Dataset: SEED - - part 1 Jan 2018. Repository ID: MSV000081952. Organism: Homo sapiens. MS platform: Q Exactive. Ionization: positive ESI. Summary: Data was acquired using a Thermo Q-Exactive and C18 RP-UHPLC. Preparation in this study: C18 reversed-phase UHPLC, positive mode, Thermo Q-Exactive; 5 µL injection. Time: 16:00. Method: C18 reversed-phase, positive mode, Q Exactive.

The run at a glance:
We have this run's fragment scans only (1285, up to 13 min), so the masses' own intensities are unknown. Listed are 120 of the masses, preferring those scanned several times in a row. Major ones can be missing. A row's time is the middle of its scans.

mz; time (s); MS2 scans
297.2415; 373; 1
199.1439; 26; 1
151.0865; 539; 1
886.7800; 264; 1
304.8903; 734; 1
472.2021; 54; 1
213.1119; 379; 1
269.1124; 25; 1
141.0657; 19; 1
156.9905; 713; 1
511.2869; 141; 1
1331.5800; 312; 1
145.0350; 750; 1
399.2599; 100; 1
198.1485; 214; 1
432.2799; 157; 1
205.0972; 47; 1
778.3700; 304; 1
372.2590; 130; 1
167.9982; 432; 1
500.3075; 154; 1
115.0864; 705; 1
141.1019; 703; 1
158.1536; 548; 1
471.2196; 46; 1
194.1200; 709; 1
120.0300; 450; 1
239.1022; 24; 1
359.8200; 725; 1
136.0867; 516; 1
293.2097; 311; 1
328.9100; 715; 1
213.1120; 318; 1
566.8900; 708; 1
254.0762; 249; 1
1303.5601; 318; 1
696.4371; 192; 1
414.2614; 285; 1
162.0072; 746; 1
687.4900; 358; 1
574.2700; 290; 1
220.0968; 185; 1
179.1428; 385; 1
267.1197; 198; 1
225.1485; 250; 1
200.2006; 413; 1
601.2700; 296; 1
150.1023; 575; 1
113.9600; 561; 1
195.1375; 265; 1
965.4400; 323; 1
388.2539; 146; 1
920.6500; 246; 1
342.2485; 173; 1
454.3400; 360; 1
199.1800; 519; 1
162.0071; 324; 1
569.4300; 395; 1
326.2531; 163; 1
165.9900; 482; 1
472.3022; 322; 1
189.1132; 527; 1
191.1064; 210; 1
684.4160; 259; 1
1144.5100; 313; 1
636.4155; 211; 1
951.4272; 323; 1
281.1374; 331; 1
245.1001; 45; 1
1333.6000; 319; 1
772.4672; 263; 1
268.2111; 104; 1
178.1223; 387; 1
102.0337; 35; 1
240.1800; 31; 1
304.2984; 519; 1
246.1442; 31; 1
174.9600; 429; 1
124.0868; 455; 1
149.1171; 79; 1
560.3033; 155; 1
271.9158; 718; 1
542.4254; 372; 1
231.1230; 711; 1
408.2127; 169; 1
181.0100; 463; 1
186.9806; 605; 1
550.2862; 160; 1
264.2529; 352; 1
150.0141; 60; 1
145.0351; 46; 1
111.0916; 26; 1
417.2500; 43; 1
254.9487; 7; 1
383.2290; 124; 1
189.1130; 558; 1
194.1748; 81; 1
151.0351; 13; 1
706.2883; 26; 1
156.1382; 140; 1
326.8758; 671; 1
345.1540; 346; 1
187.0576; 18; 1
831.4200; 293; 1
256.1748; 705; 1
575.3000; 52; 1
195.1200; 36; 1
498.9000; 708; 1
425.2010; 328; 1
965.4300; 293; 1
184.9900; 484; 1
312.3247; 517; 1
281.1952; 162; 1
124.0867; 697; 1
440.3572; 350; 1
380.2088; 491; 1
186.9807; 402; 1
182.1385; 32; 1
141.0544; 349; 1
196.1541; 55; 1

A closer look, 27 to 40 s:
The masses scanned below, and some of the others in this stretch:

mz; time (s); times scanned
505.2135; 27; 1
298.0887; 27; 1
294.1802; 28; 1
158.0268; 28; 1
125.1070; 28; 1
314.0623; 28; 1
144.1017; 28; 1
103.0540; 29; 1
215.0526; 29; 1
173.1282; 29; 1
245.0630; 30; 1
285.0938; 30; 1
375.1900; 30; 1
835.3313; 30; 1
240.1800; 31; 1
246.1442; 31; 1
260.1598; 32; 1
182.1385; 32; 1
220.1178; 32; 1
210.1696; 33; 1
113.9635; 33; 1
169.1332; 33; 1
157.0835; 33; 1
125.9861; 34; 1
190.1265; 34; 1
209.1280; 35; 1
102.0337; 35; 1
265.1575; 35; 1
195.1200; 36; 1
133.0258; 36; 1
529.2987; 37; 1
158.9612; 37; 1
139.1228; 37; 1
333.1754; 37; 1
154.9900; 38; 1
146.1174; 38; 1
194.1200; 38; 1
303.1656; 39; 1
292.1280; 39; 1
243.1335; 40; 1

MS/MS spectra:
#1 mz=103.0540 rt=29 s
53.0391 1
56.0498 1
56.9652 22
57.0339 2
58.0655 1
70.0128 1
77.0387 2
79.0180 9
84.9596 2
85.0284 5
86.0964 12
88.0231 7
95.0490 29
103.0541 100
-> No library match. No confident formula. Small ions: 77.0387 C6H5+.

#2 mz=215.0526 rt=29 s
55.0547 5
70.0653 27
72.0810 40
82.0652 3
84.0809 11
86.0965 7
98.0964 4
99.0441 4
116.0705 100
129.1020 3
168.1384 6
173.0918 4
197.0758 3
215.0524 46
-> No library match. No confident formula.

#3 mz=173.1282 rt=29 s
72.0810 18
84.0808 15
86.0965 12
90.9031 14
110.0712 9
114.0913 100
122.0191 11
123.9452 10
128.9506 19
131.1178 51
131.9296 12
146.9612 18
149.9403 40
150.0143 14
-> Ion formula C8H17N2O2+; adduct and structure open. Confidence 1.00. Likely class: Carboxylic acids and derivatives. Possibly formed in the source.
Peak assignments:
  131.1178: C6H15N2O+ (loss of C2H2O)
  114.0913: C6H12NO+ (loss of C2H5NO)
  86.0965: C5H12N+ (loss of C3H5NO2)
  84.0808: C5H10N+ (loss of C3H7NO2)
  72.0810: C4H10N+ (loss of C4H7NO2)

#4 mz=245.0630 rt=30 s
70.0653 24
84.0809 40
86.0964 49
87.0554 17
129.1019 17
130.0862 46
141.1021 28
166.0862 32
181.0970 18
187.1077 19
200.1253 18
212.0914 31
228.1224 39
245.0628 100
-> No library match. No confident formula. Small ions: 87.0554 C3H7N2O+, 70.0653 C4H8N+. Commonly read as 70.0653 (proline immonium), though other structures fit.

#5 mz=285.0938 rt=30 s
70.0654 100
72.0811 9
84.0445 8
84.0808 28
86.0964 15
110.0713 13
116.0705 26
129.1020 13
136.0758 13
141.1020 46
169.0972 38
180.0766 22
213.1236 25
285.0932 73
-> Ion C9H13N6O5+; neutral C9H12N6O5, RDBE 7; structure open.
Peak assignments:
  285.0932: C9H13N6O5+ (precursor)
  180.0766: C8H10N3O2+ (loss of CH3N3O3)
  141.1020: C7H13N2O+ (loss of C2N4O4)
  129.1020: C6H13N2O+ (loss of C3N4O4)
  116.0705: C5H10NO2+ (loss of C4H3N5O3)
  110.0713: C5H8N3+ (loss of C4H5N3O5)
  84.0808: C5H10N+
  84.0445: C4H6NO+
  72.0811: C4H10N+
  70.0654: C4H8N+

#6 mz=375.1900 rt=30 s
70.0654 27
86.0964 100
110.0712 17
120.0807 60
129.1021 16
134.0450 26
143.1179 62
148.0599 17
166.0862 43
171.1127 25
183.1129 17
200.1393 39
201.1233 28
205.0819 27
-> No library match. Ranked ion formulas (unconfirmed): C20H27N2O5+ 0.15. Small ions: 171.1127 C8H15N2O2+, 143.1179 C7H15N2O+, 129.1021 C6H13N2O+, 120.0807 C8H10N+, 110.0712 C5H8N3+, 86.0964 C5H12N+, 70.0654 C4H8N+. Commonly read as 120.0807 (phenylalanine immonium), 110.0712 (histidine immonium), 86.0964 (leucine or isoleucine immonium), though other structures fit.

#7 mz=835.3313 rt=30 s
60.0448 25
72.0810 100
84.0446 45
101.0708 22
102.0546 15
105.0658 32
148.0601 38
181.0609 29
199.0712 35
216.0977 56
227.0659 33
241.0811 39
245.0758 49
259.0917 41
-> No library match. No confident formula. Small ions: 105.0658 C3H9N2O2+, 102.0546 C4H8NO2+, 101.0708 C4H9N2O+, 84.0446 C4H6NO+, 72.0810 C4H10N+, 60.0448 C2H6NO+. Commonly read as 84.0446 (glutamate or glutamine fragment), though other structures fit.

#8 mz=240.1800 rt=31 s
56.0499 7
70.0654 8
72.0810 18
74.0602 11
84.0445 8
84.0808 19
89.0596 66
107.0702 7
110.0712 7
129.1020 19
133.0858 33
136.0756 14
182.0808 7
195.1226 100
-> Likely formula C10H22O5 ([M+NH4]+, ion C10H26NO5+). A better scan would help confirm this. Confidence 0.91.
Peak assignments:
  195.1226: C8H19O5+ (loss of C2H7N)
  107.0702: C4H11O3+ (loss of C6H15NO2)
  89.0596: C4H9O2+
Candidates for C10H22O5 [M+NH4]+, with the chance of each:
  46% 3,6,9,12-Tetraoxatetradecan-1-ol, CCOCCOCCOCCOCCO
  54% not listed

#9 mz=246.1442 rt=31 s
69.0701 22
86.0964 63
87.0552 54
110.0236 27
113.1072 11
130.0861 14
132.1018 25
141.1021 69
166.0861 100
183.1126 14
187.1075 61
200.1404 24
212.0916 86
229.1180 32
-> Likely formula C10H19N3O4 ([M+H]+, ion C10H20N3O4+). Confidence 0.99.
Peak assignments:
  229.1180: C10H17N2O4+ (loss of NH3)
  187.1075: C8H15N2O3+ (loss of C2H5NO)
  183.1126: C9H15N2O2+ (loss of CH5NO2)
  166.0861: C9H12NO2+
  141.1021: C7H13N2O+ (loss of C3H7NO3)
  132.1018: C6H14NO2+ (loss of C4H6N2O2)
  130.0861: C6H12NO2+ (loss of C4H8N2O2)
  113.1072: C6H13N2+ (loss of C4H7NO4)
  110.0236: C5H4NO2+
  87.0552: C3H7N2O+ (loss of C7H13NO3)
  86.0964: C5H12N+ (loss of C5H8N2O4)
  69.0701: C5H9+ (loss of C5H11N3O4)
Candidates for C10H19N3O4 [M+H]+, with the chance of each:
  18% Asparaginyl-Isoleucine, CCC(C)C(NC(=O)C(N)CC(N)=O)C(=O)O
  4% Asn-Leu, CC(C)CC(NC(=O)C(N)CC(N)=O)C(=O)O
  78% not listed

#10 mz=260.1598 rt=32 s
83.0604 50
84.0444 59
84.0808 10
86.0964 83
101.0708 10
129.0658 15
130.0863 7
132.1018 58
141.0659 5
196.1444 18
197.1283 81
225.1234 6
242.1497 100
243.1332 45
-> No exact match. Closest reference: gamma-Glutamylleucine, CC(C)CC(NC(=O)CCC(N)C(=O)O)C(=O)O ([M+H]+ 261.1445), shifted by -0.9840 (+HN -O). Likely C11H21N3O4, observed as [M+H]+. Treat the relationship as a lead only.
Peak assignments:
  243.1332: C11H19N2O4+ (loss of NH3)
  242.1497: C11H20N3O3+ (loss of H2O)
  197.1283: C10H17N2O2+ (loss of CH5NO2)
  141.0659: C6H9N2O2+ (loss of C5H13NO2)
  132.1018: C6H14NO2+ (loss of C5H8N2O2)
  129.0658: C5H9N2O2+ (loss of C6H13NO2)
  101.0708: C4H9N2O+ (loss of C7H13NO3)
  86.0964: C5H12N+ (loss of C6H10N2O4)
  84.0444: C4H6NO+ (loss of C7H16N2O3)
  83.0604: C4H7N2+ (loss of C7H15NO4)

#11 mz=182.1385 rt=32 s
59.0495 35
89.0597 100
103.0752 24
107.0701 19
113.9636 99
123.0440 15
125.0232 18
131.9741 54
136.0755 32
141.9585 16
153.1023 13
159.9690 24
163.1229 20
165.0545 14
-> Likely formula C7H16O4 ([M+NH4]+, ion C7H20NO4+). Much of the strong signal is not assigned to this ion.

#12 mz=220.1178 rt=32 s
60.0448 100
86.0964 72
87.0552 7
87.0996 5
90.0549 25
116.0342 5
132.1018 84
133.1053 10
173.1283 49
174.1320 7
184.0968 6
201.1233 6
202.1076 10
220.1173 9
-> Tentatively pantothenic acid, CC(C)(CO)C(O)C(=O)NCCC(=O)O (C9H17NO5, [M+H]+). Confidence 0.59.
Peak assignments:
  220.1173: C9H18NO5+ (precursor)
  202.1076: C9H16NO4+ (loss of H2O)
  184.0968: C9H14NO3+ (loss of 2 H2O)
  132.1018: C6H14NO2+ (loss of C3H4O3)
  116.0342: C4H6NO3+ (loss of C5H12O2)
  90.0549: C3H8NO2+ (loss of C6H10O3)
  86.0964: C5H12N+ (loss of C4H6O5)
  60.0448: C2H6NO+ (loss of C7H12O4)
Candidates for C9H17NO5 [M+H]+, with the chance of each:
  59% pantothenic acid, CC(C)(CO)C(O)C(=O)NCCC(=O)O
  41% not listed

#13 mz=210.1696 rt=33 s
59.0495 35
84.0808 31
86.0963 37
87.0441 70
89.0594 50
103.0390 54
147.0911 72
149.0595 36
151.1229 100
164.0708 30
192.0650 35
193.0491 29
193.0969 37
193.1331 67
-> Ion formula probably C9H24NO4+. This spectrum alone may not be enough to confirm it.

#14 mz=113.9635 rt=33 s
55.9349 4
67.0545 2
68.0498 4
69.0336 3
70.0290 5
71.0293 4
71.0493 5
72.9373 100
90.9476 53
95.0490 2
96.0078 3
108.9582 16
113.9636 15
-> Reads as iron adduct ion (FeC2H4NO+). Confidence 0.97.

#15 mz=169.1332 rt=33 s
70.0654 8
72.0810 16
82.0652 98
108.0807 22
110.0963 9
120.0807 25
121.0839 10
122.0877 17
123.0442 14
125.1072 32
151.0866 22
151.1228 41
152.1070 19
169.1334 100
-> Ion formula C9H17N2O+; adduct and structure open. Confidence 0.98.
Peak assignments:
  169.1334: C9H17N2O+ (precursor)
  152.1070: C9H14NO+ (loss of NH3)
  151.1228: C9H15N2+ (loss of H2O)
  125.1072: C7H13N2+ (loss of C2H4O)
  120.0807: C8H10N+
  110.0963: C7H12N+ (loss of C2H5NO)
  108.0807: C7H10N+ (loss of C2H7NO)
  82.0652: C5H8N+ (loss of C4H9NO)
  72.0810: C4H10N+ (loss of C5H7NO)
  70.0654: C4H8N+ (loss of C5H9NO)

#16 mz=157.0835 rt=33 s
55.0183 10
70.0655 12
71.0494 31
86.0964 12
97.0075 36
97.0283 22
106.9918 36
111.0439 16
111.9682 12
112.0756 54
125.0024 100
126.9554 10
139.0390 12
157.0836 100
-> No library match. No confident formula. Small ions: 112.0756 C6H10NO+, 111.0439 C6H7O2+, 97.0283 C5H5O2+.

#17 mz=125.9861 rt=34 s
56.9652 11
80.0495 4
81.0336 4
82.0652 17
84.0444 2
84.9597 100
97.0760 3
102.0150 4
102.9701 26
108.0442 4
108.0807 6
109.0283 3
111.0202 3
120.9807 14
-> Reads as calcium adduct ion (CaC3H4NO2+). Confidence 0.65.

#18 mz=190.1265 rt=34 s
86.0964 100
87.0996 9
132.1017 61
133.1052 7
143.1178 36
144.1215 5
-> Likely formula C8H16N2O3 ([M+H]+, ion C8H17N2O3+). Confidence 0.91. Likely class: Carboxylic acids and derivatives. The selected precursor is its M+1 isotope peak.

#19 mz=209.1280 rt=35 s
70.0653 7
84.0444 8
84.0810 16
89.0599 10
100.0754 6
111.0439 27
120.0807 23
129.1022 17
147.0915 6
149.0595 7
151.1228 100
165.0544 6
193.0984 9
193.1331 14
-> Ion formula probably C11H17N2O2+. Confidence 0.83.
Peak assignments:
  151.1228: C9H15N2+ (loss of C2H2O2)
  149.0595: C9H9O2+ (loss of C2H8N2)
  147.0915: C9H11N2+ (loss of C2H6O2)
  129.1022: C6H13N2O+ (loss of C5H4O)
  120.0807: C8H10N+ (loss of C3H7NO2)
  111.0439: C6H7O2+ (loss of C5H10N2)
  100.0754: C5H10NO+ (loss of C6H7NO)
  84.0810: C5H10N+ (loss of C6H7NO2)
  84.0444: C4H6NO+ (loss of C7H11NO)
  70.0653: C4H8N+ (loss of C7H9NO2)

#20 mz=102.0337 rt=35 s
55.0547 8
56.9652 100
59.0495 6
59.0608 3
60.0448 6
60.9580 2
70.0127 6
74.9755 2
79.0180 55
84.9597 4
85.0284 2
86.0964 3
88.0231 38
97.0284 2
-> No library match. No confident formula.

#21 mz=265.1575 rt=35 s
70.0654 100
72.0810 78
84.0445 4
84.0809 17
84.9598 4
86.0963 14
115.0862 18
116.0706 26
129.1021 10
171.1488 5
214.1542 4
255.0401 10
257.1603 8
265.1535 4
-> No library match. Ranked ion formulas (unconfirmed): C11H25N2O3S+ 0.17. Small ions: 129.1021 C6H13N2O+, 116.0706 C5H10NO2+, 115.0862 C5H11N2O+, 86.0963 C5H12N+, 84.0809 C5H10N+, 72.0810 C4H10N+, 70.0654 C4H8N+. Commonly read as 84.0809 (lysine or pipecolate immonium), 70.0654 (proline immonium), though other structures fit.

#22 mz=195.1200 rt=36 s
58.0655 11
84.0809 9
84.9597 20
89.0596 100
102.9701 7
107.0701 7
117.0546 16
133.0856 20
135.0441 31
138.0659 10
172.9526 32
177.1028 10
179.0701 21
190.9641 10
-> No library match. No confident formula. Small ions: 84.0809 C5H10N+.

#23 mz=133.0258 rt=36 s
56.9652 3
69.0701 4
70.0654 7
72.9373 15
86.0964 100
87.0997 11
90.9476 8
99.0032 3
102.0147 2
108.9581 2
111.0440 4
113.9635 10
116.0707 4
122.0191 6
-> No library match. No confident formula.

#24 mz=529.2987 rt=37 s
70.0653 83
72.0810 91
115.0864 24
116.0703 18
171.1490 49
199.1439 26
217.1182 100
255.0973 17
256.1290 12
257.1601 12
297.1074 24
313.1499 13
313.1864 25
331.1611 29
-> Likely formula C23H40N6O8 ([M+H]+, ion C23H41N6O8+). Confidence 0.96.
Peak assignments:
  331.1611: C13H23N4O6+ (loss of C10H18N2O2)
  313.1499: C13H21N4O5+
  297.1074: C13H17N2O6+
  257.1601: C11H21N4O3+
  256.1290: C11H18N3O4+
  255.0973: C11H15N2O5+
  217.1182: C9H17N2O4+
  199.1439: C10H19N2O2+
  171.1490: C9H19N2O+
  116.0703: C5H10NO2+
  115.0864: C5H11N2O+
  72.0810: C4H10N+
  70.0653: C4H8N+
Candidates for C23H40N6O8 [M+H]+, with the chance of each:
  17% CC(C)C(N)C(=O)NC(C(=O)NC(CC(N)=O)C(=O)N1CCCC1C(=O)NC(C(=O)O)C(C)O)C(C)C (in silico)
  83% not listed

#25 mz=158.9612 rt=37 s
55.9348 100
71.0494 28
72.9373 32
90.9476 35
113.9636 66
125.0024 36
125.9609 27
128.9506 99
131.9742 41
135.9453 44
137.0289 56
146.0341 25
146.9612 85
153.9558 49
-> Reads as inorganic or metal-containing ion. Confidence 0.80.

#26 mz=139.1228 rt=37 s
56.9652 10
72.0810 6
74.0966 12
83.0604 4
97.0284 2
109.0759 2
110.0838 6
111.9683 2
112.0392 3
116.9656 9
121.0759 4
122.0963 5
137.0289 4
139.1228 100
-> Ion formula C8H15N2+; adduct and structure open.

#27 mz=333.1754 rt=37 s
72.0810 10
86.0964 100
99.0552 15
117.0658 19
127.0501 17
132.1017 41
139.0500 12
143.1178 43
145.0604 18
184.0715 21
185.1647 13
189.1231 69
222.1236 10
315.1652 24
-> Likely formula C13H24N4O6 ([M+H]+, ion C13H25N4O6+). Confidence 0.95. Likely class: Polypeptides.
Peak assignments:
  315.1652: C13H23N4O5+ (loss of H2O)
  222.1236: C11H16N3O2+
  189.1231: C8H17N2O3+ (loss of C5H8N2O3)
  185.1647: C10H21N2O+ (loss of C3H4N2O5)
  184.0715: C7H10N3O3+ (loss of C6H15NO3)
  145.0604: C5H9N2O3+ (loss of C8H16N2O3)
  143.1178: C7H15N2O+ (loss of C6H10N2O5)
  139.0500: C6H7N2O2+ (loss of C7H18N2O4)
  132.1017: C6H14NO2+
  127.0501: C5H7N2O2+
  117.0658: C4H9N2O2+
  99.0552: C4H7N2O+
  86.0964: C5H12N+
  72.0810: C4H10N+
Candidates for C13H24N4O6 [M+H]+, with the chance of each:
  13% CC(C)CC(NC(=O)CNC(=O)CNC(=O)C(N)CO)C(=O)O (in silico)
  7% Gly-Ser-Gly-Leu, CC(C)CC(NC(=O)CNC(=O)C(CO)NC(=O)CN)C(=O)O
  6% CCC(C)C(NC(=O)CNC(=O)CNC(=O)C(N)CO)C(=O)O (in silico)
  74% not listed

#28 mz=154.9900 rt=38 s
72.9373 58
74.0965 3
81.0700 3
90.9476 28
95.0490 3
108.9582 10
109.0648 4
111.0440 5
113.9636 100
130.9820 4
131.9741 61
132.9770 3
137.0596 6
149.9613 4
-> Reads as inorganic or metal-containing ion. Confidence 0.80.

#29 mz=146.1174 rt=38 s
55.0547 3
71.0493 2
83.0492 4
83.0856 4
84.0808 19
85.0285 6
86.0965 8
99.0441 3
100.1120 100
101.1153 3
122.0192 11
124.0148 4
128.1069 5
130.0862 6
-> Ion formula C7H16NO2+; adduct and structure open. Confidence 1.00.
Peak assignments:
  130.0862: C6H12NO2+ (loss of CH4)
  128.1069: C7H14NO+ (loss of H2O)
  100.1120: C6H14N+ (loss of CH2O2)
  86.0965: C5H12N+ (loss of C2H4O2)
  84.0808: C5H10N+ (loss of C2H6O2)
  83.0856: C6H11+ (loss of CH5NO2)
  83.0492: C5H7O+

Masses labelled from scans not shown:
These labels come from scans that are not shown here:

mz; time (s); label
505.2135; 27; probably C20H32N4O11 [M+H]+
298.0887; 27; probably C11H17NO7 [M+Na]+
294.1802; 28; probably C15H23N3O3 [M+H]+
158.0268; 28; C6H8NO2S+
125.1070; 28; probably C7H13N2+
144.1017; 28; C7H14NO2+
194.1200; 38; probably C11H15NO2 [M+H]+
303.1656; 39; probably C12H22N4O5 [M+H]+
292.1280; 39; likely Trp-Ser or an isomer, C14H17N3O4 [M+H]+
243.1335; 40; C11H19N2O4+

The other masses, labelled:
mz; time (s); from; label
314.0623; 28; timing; probably [M+K]+ of the molecule that gives 298.0887 (C11H17NO7)
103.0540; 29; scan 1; unassigned
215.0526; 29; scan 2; unassigned
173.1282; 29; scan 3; C8H17N2O2+
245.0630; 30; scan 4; unassigned
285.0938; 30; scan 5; C9H13N6O5+
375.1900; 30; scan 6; unassigned
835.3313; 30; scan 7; unassigned
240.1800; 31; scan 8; probably C10H22O5 [M+NH4]+
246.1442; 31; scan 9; probably C10H19N3O4 [M+H]+
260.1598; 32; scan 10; probably C11H21N3O4 [M+H]+
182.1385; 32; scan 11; probably C7H16O4 [M+NH4]+ (the spectrum may be mixed)
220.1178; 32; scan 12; tentatively pantothenic acid, C9H17NO5 [M+H]+
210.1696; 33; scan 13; tentatively C9H24NO4+
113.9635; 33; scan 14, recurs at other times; probably an iron adduct ion (perhaps background, or a peak's tail)
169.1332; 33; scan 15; C9H17N2O+
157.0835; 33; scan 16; unassigned
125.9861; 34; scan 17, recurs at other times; probably a calcium adduct ion (perhaps background, or a peak's tail)
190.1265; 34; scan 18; perhaps an isotope peak of C8H17N2O3+
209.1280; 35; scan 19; tentatively C11H17N2O2+
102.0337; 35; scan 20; unassigned
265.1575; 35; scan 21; unassigned
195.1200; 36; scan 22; unassigned
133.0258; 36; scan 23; unassigned
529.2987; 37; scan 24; probably C23H40N6O8 [M+H]+
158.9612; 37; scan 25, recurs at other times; probably an inorganic or metal-containing ion (perhaps background, or a peak's tail)
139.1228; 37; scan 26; probably C8H15N2+
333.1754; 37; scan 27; probably C13H24N4O6 [M+H]+
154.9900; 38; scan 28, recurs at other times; probably an inorganic or metal-containing ion (perhaps background, or a peak's tail)
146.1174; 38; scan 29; C7H16NO2+

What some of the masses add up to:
- At 27 s, 2 masses probably come from one molecule, C11H17NO7: 298.0887 [M+Na]+ and 314.0623 [M+K]+.